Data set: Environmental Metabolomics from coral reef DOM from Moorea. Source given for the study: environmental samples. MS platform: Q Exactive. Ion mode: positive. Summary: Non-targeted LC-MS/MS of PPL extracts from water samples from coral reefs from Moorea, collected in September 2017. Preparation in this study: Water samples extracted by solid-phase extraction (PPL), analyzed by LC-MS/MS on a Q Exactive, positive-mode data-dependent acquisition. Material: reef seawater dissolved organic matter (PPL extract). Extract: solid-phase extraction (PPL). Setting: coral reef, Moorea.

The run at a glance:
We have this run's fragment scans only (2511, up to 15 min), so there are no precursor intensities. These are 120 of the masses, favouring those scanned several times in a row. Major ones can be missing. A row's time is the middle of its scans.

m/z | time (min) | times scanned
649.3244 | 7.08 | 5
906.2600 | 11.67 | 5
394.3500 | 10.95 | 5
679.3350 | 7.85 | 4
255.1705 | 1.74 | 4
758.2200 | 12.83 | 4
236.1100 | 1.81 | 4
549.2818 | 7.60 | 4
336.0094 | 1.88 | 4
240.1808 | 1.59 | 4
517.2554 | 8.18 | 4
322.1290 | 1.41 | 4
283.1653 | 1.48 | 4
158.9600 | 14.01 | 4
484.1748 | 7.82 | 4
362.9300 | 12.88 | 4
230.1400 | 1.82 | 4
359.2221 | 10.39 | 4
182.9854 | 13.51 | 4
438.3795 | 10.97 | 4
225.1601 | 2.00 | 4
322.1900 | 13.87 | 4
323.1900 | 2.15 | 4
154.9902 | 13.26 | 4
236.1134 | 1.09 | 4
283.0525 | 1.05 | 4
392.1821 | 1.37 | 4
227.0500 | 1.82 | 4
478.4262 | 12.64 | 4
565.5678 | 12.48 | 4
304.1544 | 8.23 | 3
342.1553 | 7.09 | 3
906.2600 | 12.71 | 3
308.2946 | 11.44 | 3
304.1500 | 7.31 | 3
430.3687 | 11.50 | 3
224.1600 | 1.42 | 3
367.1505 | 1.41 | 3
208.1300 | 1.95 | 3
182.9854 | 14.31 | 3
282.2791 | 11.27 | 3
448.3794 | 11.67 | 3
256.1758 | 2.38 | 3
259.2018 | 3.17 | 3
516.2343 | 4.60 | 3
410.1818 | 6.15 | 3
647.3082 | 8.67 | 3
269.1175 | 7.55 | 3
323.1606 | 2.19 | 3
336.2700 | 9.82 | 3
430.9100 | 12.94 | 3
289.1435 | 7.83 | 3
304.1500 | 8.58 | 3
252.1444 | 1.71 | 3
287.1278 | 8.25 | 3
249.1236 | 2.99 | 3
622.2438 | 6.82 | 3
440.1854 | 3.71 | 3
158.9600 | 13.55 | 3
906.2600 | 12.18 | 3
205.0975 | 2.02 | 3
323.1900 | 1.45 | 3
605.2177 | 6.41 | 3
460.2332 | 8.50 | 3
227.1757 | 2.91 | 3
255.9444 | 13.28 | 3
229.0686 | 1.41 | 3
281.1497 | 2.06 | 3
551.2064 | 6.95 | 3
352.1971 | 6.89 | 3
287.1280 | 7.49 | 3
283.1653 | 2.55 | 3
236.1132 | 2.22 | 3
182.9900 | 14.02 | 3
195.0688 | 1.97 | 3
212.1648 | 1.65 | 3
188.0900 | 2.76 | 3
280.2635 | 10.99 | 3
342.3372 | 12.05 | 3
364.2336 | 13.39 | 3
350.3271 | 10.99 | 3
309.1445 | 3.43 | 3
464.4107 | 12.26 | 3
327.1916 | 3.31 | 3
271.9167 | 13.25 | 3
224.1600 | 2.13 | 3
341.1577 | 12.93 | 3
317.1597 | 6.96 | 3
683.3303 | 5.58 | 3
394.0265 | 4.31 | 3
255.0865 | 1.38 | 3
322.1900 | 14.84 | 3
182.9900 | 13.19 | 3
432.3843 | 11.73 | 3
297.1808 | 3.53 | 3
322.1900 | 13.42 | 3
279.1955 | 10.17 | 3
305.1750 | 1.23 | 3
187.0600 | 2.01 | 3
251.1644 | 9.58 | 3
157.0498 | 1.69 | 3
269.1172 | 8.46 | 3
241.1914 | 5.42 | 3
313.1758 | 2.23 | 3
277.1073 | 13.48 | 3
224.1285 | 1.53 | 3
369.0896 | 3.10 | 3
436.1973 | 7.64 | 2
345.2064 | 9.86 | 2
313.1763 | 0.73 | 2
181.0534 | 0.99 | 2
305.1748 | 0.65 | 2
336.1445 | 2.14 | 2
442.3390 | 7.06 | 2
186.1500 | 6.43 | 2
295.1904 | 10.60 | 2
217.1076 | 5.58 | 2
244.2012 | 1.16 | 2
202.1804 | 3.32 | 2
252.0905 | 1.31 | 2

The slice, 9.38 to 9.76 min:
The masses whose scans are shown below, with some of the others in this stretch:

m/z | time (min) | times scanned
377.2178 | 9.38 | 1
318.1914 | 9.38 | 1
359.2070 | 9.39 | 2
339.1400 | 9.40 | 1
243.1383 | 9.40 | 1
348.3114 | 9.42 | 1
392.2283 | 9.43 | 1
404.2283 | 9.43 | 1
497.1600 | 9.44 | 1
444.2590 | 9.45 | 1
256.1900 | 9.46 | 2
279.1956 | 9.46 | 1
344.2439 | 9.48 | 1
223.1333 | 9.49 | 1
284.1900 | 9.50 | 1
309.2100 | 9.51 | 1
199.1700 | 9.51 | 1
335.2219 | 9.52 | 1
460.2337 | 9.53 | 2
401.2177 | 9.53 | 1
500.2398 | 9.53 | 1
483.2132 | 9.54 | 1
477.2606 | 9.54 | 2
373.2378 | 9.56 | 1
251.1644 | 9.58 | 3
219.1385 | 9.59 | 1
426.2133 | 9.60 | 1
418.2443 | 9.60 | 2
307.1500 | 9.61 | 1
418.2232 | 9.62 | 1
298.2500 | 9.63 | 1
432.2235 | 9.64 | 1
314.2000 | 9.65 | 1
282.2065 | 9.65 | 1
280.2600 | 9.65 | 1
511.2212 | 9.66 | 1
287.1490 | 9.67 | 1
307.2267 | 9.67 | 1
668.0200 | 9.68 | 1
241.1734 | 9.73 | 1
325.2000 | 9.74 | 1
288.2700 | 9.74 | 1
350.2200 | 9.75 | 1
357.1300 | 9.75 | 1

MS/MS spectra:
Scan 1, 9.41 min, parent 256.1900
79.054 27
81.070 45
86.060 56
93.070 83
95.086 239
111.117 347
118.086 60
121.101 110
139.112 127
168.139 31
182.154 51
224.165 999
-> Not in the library, but it fragments like FA 11:1 amide of valine offset by -28.0313 = -C2H4. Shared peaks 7, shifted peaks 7. That gives C14H25NO3 ([M+H]+). The link is tentative.
Annotated peaks: m/z 224.165 C13H22NO2+ (loss of CH4O); m/z 182.154 C11H20NO+ (loss of C3H6O2); m/z 168.139 C10H18NO+ (loss of C4H8O2); m/z 139.112 C9H15O+; m/z 121.101 C9H13+; m/z 118.086 C5H12NO2+; m/z 95.086 C7H11+; m/z 93.070 C7H9+; m/z 86.060 C4H8NO+; m/z 81.070 C6H9+; m/z 79.054 C6H7+

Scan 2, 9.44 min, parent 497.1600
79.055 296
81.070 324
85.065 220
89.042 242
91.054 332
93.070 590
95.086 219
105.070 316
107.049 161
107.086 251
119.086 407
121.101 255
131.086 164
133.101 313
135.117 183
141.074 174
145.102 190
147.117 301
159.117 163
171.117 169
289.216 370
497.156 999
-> Low-mass fragments fit 171.117 C13H15+, 159.117 C12H15+, 147.117 C11H15+, 145.102 C11H13+, 135.117 C10H15+, 133.101 C10H13+, 131.086 C10H11+, 121.101 C9H13+, 119.086 C9H11+, 107.086 C8H11+, 107.049 C7H7O+, 105.070 C8H9+, 95.086 C7H11+, 93.070 C7H9+, 91.054 C7H7+, 85.065 C5H9O+, 81.070 C6H9+, 79.055 C6H7+. Formula candidates: C22H29N2O9S+, score 0.09. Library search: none. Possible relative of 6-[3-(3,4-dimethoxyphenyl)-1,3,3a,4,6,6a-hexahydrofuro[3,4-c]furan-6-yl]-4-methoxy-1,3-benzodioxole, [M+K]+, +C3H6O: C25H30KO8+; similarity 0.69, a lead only.

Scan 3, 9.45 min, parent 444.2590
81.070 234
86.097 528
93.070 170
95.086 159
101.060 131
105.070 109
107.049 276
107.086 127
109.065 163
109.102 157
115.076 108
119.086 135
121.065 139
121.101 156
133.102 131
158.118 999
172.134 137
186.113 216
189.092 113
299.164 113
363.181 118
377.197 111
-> Ion formula probably C22H38NO8+. (p = 0.57).
Annotated peaks: m/z 377.197 C21H29O6+; m/z 363.181 C20H27O6+; m/z 299.164 C19H23O3+; m/z 189.092 C12H13O2+; m/z 186.113 C9H16NO3+; m/z 172.134 C9H18NO2+; m/z 158.118 C8H16NO2+; m/z 133.102 C10H13+; m/z 121.101 C9H13+; m/z 121.065 C8H9O+; m/z 119.086 C9H11+; m/z 115.076 C6H11O2+; m/z 109.102 C8H13+; m/z 109.065 C7H9O+; m/z 107.086 C8H11+; m/z 107.049 C7H7O+; m/z 105.070 C8H9+; m/z 101.060 C5H9O2+; m/z 95.086 C7H11+; m/z 93.070 C7H9+; m/z 86.097 C5H12N+; m/z 81.070 C6H9+

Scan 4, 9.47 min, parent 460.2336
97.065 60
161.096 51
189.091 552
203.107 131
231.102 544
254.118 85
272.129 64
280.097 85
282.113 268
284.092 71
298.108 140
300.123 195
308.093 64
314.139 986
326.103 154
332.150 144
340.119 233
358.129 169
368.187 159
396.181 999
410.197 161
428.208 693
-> C25H34NO7+; most likely C25H33NO7 as [M+H]+. No structure assigned. (p = 0.85).
Annotated peaks: m/z 428.208 C24H30NO6+ (loss of CH4O); m/z 410.197 C24H28NO5+; m/z 396.181 C23H26NO5+; m/z 368.187 C22H26NO4+ (loss of C3H8O3); m/z 358.129 C19H20NO6+; m/z 332.150 C18H22NO5+; m/z 314.139 C18H20NO4+; m/z 300.123 C17H18NO4+; m/z 298.108 C17H16NO4+; m/z 284.092 C16H14NO4+; m/z 282.113 C17H16NO3+; m/z 272.129 C16H18NO3+; m/z 254.118 C16H16NO2+; m/z 231.102 C14H15O3+; m/z 203.107 C13H15O2+; m/z 189.091 C12H13O2+; m/z 161.096 C11H13O+; m/z 97.065 C6H9O+

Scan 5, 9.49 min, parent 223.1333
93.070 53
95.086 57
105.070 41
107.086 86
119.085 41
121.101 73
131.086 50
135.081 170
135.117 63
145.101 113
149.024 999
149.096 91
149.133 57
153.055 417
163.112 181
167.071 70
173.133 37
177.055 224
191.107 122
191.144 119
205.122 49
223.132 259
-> C13H19O3+; most likely C13H18O3 as [M+H]+. No structure assigned.

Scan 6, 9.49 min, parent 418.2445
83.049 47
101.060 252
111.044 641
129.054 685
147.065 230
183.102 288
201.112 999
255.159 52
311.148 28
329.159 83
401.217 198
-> Ion formula C20H36NO8+; adduct and structure open. (p = 1.00).
Annotated peaks: m/z 401.217 C20H33O8+ (loss of NH3); m/z 329.159 C16H25O7+ (loss of C4H11NO); m/z 255.159 C14H23O4+; m/z 201.112 C10H17O4+; m/z 183.102 C10H15O3+; m/z 147.065 C6H11O4+; m/z 129.054 C6H9O3+; m/z 111.044 C6H7O2+; m/z 101.060 C5H9O2+; m/z 83.049 C5H7O+

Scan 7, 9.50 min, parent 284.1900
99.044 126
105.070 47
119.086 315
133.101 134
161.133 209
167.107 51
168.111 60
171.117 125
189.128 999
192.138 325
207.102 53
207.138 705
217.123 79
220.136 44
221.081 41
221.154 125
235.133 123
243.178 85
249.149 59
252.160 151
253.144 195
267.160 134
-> Low-mass fragments fit 161.133 C12H17+, 133.101 C10H13+, 119.086 C9H11+. No formula scored well. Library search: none.

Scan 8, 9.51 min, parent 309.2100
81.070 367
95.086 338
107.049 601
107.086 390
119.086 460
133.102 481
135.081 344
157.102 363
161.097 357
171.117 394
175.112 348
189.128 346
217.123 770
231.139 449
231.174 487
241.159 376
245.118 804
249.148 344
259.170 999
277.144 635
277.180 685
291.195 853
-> Low-mass fragments fit 133.102 C10H13+, 119.086 C9H11+, 107.086 C8H11+, 107.049 C7H7O+, 95.086 C7H11+, 81.070 C6H9+. No formula scored well. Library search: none.

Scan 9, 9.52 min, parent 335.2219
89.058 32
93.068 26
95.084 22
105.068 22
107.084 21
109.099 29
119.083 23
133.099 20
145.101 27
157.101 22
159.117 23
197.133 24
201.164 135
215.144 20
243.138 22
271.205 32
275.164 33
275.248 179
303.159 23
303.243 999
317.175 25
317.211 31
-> Ion formula C20H31O4+; adduct and structure open. A better scan would help confirm this.

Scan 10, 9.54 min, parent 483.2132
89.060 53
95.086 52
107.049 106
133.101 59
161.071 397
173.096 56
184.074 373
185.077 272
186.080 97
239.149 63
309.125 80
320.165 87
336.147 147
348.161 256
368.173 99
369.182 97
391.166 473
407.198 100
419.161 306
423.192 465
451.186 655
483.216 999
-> Neutral losses: CH4O to 451.186, C2H4O2 to 423.192. Formula candidates: C26H31N2O7+, score 0.84. Assuming C26H31N2O7+: peaks explained: 451.186 C25H27N2O6+, 423.192 C24H27N2O5+, 419.161 C24H23N2O5+, 407.198 C24H27N2O4+, 391.166 C23H23N2O4+, 369.182 C21H25N2O4+, 348.161 C22H22NO3+, 320.165 C21H22NO2+, 309.125 C18H17N2O3+, 239.149 C10H23O6+, 185.077 C4H13N2O6+, 173.096 C12H13O+, 161.071 C9H9N2O+, 133.101 C10H13+, 107.049 C7H7O+, 95.086 C7H11+. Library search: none.

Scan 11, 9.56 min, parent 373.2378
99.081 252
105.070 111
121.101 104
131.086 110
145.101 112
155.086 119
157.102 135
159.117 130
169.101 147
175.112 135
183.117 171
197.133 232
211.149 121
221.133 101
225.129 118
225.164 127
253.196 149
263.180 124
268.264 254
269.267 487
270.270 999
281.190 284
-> Ion formula probably C23H33O4+. (p = 0.74).
Annotated peaks: m/z 281.190 C20H25O+ (loss of C3H8O3); m/z 263.180 C20H23+; m/z 253.196 C19H25+; m/z 225.164 C17H21+; m/z 225.129 C16H17O+; m/z 211.149 C16H19+; m/z 197.133 C15H17+; m/z 183.117 C14H15+; m/z 175.112 C12H15O+; m/z 169.101 C13H13+; m/z 159.117 C12H15+; m/z 157.102 C12H13+; m/z 155.086 C12H11+; m/z 145.101 C11H13+; m/z 131.086 C10H11+; m/z 121.101 C9H13+; m/z 105.070 C8H9+; m/z 99.081 C6H11O+

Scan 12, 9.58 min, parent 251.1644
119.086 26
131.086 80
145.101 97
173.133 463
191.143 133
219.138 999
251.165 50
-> Ion formula C15H23O3+; adduct and structure open. (p = 1.00).
Annotated peaks: m/z 251.165 C15H23O3+ precursor; m/z 219.138 C14H19O2+ (loss of CH4O); m/z 191.143 C13H19O+ (loss of C2H4O2); m/z 173.133 C13H17+ (loss of C2H6O3); m/z 145.101 C11H13+; m/z 131.086 C10H11+

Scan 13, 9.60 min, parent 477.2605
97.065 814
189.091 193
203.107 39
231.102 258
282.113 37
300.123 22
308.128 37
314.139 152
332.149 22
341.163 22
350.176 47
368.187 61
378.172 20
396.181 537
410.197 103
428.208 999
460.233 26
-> Comes out with scan 4, and the two masses fit one molecule, C25H33NO7, as [M+H]+ there and [M+NH4]+ here. So this ion is probably C25H37N2O7+.
Annotated peaks: m/z 428.208 C24H30NO6+; m/z 410.197 C24H28NO5+; m/z 396.181 C23H26NO5+; m/z 368.187 C22H26NO4+; m/z 350.176 C22H24NO3+; m/z 314.139 C18H20NO4+; m/z 231.102 C14H15O3+; m/z 189.091 C12H13O2+; m/z 97.065 C6H9O+

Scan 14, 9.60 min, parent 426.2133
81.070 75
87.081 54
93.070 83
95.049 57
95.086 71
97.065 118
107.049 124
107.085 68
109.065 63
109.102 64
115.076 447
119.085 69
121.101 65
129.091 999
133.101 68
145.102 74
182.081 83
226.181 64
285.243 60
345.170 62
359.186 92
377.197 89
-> Ion formula probably C21H32NO8+. This ion alone may not settle the call. (p = 0.74).
Annotated peaks: m/z 345.170 C20H25O5+; m/z 226.181 C13H24NO2+; m/z 182.081 C9H12NO3+; m/z 145.102 C11H13+; m/z 133.101 C10H13+; m/z 129.091 C7H13O2+; m/z 121.101 C9H13+; m/z 119.085 C9H11+; m/z 115.076 C6H11O2+; m/z 109.102 C8H13+; m/z 109.065 C7H9O+; m/z 107.085 C8H11+; m/z 107.049 C7H7O+; m/z 97.065 C6H9O+; m/z 95.086 C7H11+; m/z 95.049 C6H7O+; m/z 93.070 C7H9+; m/z 87.081 C5H11O+; m/z 81.070 C6H9+

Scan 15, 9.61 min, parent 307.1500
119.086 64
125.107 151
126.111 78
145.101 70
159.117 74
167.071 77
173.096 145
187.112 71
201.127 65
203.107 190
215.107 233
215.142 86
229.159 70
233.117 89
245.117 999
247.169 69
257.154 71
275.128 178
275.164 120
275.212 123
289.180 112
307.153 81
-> Low-mass fragments fit 167.071 C9H11O3+, 145.101 C11H13+, 125.107 C7H13N2+, 119.086 C9H11+. No formula scored well. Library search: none.

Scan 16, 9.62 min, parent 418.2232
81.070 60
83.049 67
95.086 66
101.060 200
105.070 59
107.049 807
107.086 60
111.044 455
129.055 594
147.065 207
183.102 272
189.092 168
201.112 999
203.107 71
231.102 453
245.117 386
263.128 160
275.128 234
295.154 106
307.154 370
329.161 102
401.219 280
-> Ion formula probably C23H32NO6+. (p = 0.85).
Annotated peaks: m/z 401.219 C23H31NO5+•; m/z 307.154 C17H23O5+; m/z 295.154 C16H23O5+; m/z 275.128 C16H19O4+; m/z 263.128 C15H19O4+; m/z 245.117 C15H17O3+; m/z 231.102 C14H15O3+; m/z 203.107 C13H15O2+; m/z 201.112 C10H17O4+; m/z 189.092 C12H13O2+; m/z 183.102 C10H15O3+; m/z 147.065 C6H11O4+; m/z 129.055 C6H9O3+; m/z 111.044 C6H7O2+; m/z 107.086 C8H11+; m/z 107.049 C7H7O+; m/z 105.070 C8H9+; m/z 101.060 C5H9O2+; m/z 95.086 C7H11+; m/z 83.049 C5H7O+; m/z 81.070 C6H9+

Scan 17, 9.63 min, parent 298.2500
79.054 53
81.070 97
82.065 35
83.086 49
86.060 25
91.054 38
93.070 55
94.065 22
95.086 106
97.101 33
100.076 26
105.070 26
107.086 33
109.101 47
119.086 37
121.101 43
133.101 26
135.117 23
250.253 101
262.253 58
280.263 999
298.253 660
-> Low-mass fragments fit 95.086 C7H11+, 93.070 C7H9+, 81.070 C6H9+, 79.054 C6H7+. No formula scored well. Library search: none.

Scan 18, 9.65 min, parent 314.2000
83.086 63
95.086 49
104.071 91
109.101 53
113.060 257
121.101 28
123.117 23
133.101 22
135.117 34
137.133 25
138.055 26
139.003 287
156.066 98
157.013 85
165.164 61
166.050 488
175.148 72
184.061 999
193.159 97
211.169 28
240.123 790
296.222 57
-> Low-mass fragments fit 165.164 C12H21+, 113.060 C6H9O2+, 109.101 C8H13+, 104.071 C4H10NO2+, 83.086 C6H11+. No formula scored well. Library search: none.

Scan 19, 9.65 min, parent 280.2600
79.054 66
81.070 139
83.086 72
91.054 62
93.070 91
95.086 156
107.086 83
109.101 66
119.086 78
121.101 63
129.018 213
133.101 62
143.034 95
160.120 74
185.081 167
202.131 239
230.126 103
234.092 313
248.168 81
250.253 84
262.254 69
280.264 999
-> Low-mass fragments fit 79.054 C6H7+. No formula scored well. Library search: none.

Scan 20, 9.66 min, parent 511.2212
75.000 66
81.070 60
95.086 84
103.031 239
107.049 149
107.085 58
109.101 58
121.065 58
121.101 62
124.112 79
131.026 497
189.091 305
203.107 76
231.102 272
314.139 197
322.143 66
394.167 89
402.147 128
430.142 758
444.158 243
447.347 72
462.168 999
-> Low-mass fragments fit 124.112 C8H14N+, 121.101 C9H13+, 121.065 C8H9O+, 109.101 C8H13+, 107.085 C8H11+, 107.049 C7H7O+, 95.086 C7H11+, 81.070 C6H9+. No formula scored well. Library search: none.

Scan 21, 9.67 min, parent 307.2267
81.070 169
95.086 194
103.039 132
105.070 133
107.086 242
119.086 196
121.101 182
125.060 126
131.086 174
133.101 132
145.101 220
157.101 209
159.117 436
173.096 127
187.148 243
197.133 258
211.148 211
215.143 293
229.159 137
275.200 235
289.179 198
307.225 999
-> Neutral losses: CH4O to 275.200. Low-mass fragments fit 159.117 C12H15+, 145.101 C11H13+, 133.101 C10H13+, 131.086 C10H11+, 125.060 C7H9O2+, 121.101 C9H13+, 119.086 C9H11+, 107.086 C8H11+, 105.070 C8H9+, 103.039 C4H7O3+, 95.086 C7H11+, 81.070 C6H9+. Formula candidates: C19H31O3+, score 0.45. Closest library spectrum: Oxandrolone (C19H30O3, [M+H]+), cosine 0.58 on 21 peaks; too weak to name it. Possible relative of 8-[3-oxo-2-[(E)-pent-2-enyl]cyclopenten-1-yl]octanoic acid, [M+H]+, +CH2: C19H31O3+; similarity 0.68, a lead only.

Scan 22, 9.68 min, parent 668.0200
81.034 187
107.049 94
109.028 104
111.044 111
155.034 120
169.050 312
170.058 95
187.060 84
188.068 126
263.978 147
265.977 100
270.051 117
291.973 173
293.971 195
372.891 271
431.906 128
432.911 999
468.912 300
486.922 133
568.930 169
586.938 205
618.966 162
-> Low-mass fragments fit 155.034 C7H7O4+, 111.044 C6H7O2+, 109.028 C6H5O2+, 107.049 C7H7O+, 81.034 C5H5O+. No formula scored well. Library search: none.

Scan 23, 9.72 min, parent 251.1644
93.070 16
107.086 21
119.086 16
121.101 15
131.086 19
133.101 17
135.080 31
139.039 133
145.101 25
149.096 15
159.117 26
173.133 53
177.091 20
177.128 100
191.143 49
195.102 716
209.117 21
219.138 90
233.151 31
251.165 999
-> Ion formula C15H23O3+; adduct and structure open. (p = 1.00).
Annotated peaks: m/z 251.165 C15H23O3+ precursor; m/z 219.138 C14H19O2+ (loss of CH4O); m/z 195.102 C11H15O3+ (loss of C4H8); m/z 191.143 C13H19O+ (loss of C2H4O2); m/z 177.128 C12H17O+ (loss of C3H6O2); m/z 173.133 C13H17+ (loss of C2H6O3); m/z 139.039 C7H7O3+; m/z 135.080 C9H11O+

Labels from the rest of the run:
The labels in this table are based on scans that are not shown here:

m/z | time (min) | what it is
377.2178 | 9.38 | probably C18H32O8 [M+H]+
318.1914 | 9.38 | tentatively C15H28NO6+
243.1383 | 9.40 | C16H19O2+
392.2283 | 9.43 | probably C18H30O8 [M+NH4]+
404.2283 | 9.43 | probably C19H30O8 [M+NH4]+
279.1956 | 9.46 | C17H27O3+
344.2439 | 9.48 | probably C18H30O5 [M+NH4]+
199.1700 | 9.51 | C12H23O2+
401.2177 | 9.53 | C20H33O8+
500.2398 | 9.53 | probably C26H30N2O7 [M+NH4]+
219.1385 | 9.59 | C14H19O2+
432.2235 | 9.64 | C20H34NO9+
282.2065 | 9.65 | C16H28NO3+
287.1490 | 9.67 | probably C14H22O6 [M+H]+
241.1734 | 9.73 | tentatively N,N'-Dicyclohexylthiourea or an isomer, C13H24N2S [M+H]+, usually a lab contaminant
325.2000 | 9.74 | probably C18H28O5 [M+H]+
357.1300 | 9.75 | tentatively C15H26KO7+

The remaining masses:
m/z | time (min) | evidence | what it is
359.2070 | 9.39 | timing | probably [M+H-H2O]+ of the molecule that gives 377.2178 (C18H32O8)
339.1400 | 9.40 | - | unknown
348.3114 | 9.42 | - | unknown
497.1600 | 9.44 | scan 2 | unknown
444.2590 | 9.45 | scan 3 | tentatively C22H38NO8+
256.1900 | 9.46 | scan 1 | probably C14H25NO3 [M+H]+
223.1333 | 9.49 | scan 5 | probably C13H18O3 [M+H]+
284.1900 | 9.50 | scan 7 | unknown
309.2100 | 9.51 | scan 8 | unknown
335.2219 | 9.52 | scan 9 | probably C20H31O4+
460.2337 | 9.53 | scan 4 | probably C25H33NO7 [M+H]+
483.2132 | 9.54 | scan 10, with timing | probably [M+H]+ of the molecule that gives 500.2398 (C26H30N2O7)
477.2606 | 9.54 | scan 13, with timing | probably [M+NH4]+ of the molecule that gives 460.2337 (C25H33NO7)
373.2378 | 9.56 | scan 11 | tentatively C23H33O4+
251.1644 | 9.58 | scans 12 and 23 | C15H23O3+
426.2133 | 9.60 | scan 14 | tentatively C21H32NO8+
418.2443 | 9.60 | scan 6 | C20H36NO8+
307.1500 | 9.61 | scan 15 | unknown
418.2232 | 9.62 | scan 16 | tentatively C23H32NO6+
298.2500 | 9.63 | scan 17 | unknown
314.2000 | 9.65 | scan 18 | unknown
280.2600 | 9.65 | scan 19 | unknown
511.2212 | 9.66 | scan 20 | unknown
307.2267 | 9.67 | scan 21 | unknown
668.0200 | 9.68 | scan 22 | unknown
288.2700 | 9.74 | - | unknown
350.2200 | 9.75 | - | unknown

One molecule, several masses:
- At 9.38 min, 2 masses probably come from one molecule, C18H32O8: 377.2178 [M+H]+ and 359.2070 [M+H-H2O]+.
- At 9.53 min, 2 masses probably come from one molecule, C25H33NO7: 460.2337 [M+H]+ and 477.2606 [M+NH4]+.
- At 9.53 min, 2 masses probably come from one molecule, C26H30N2O7: 500.2398 [M+NH4]+ and 483.2132 [M+H]+.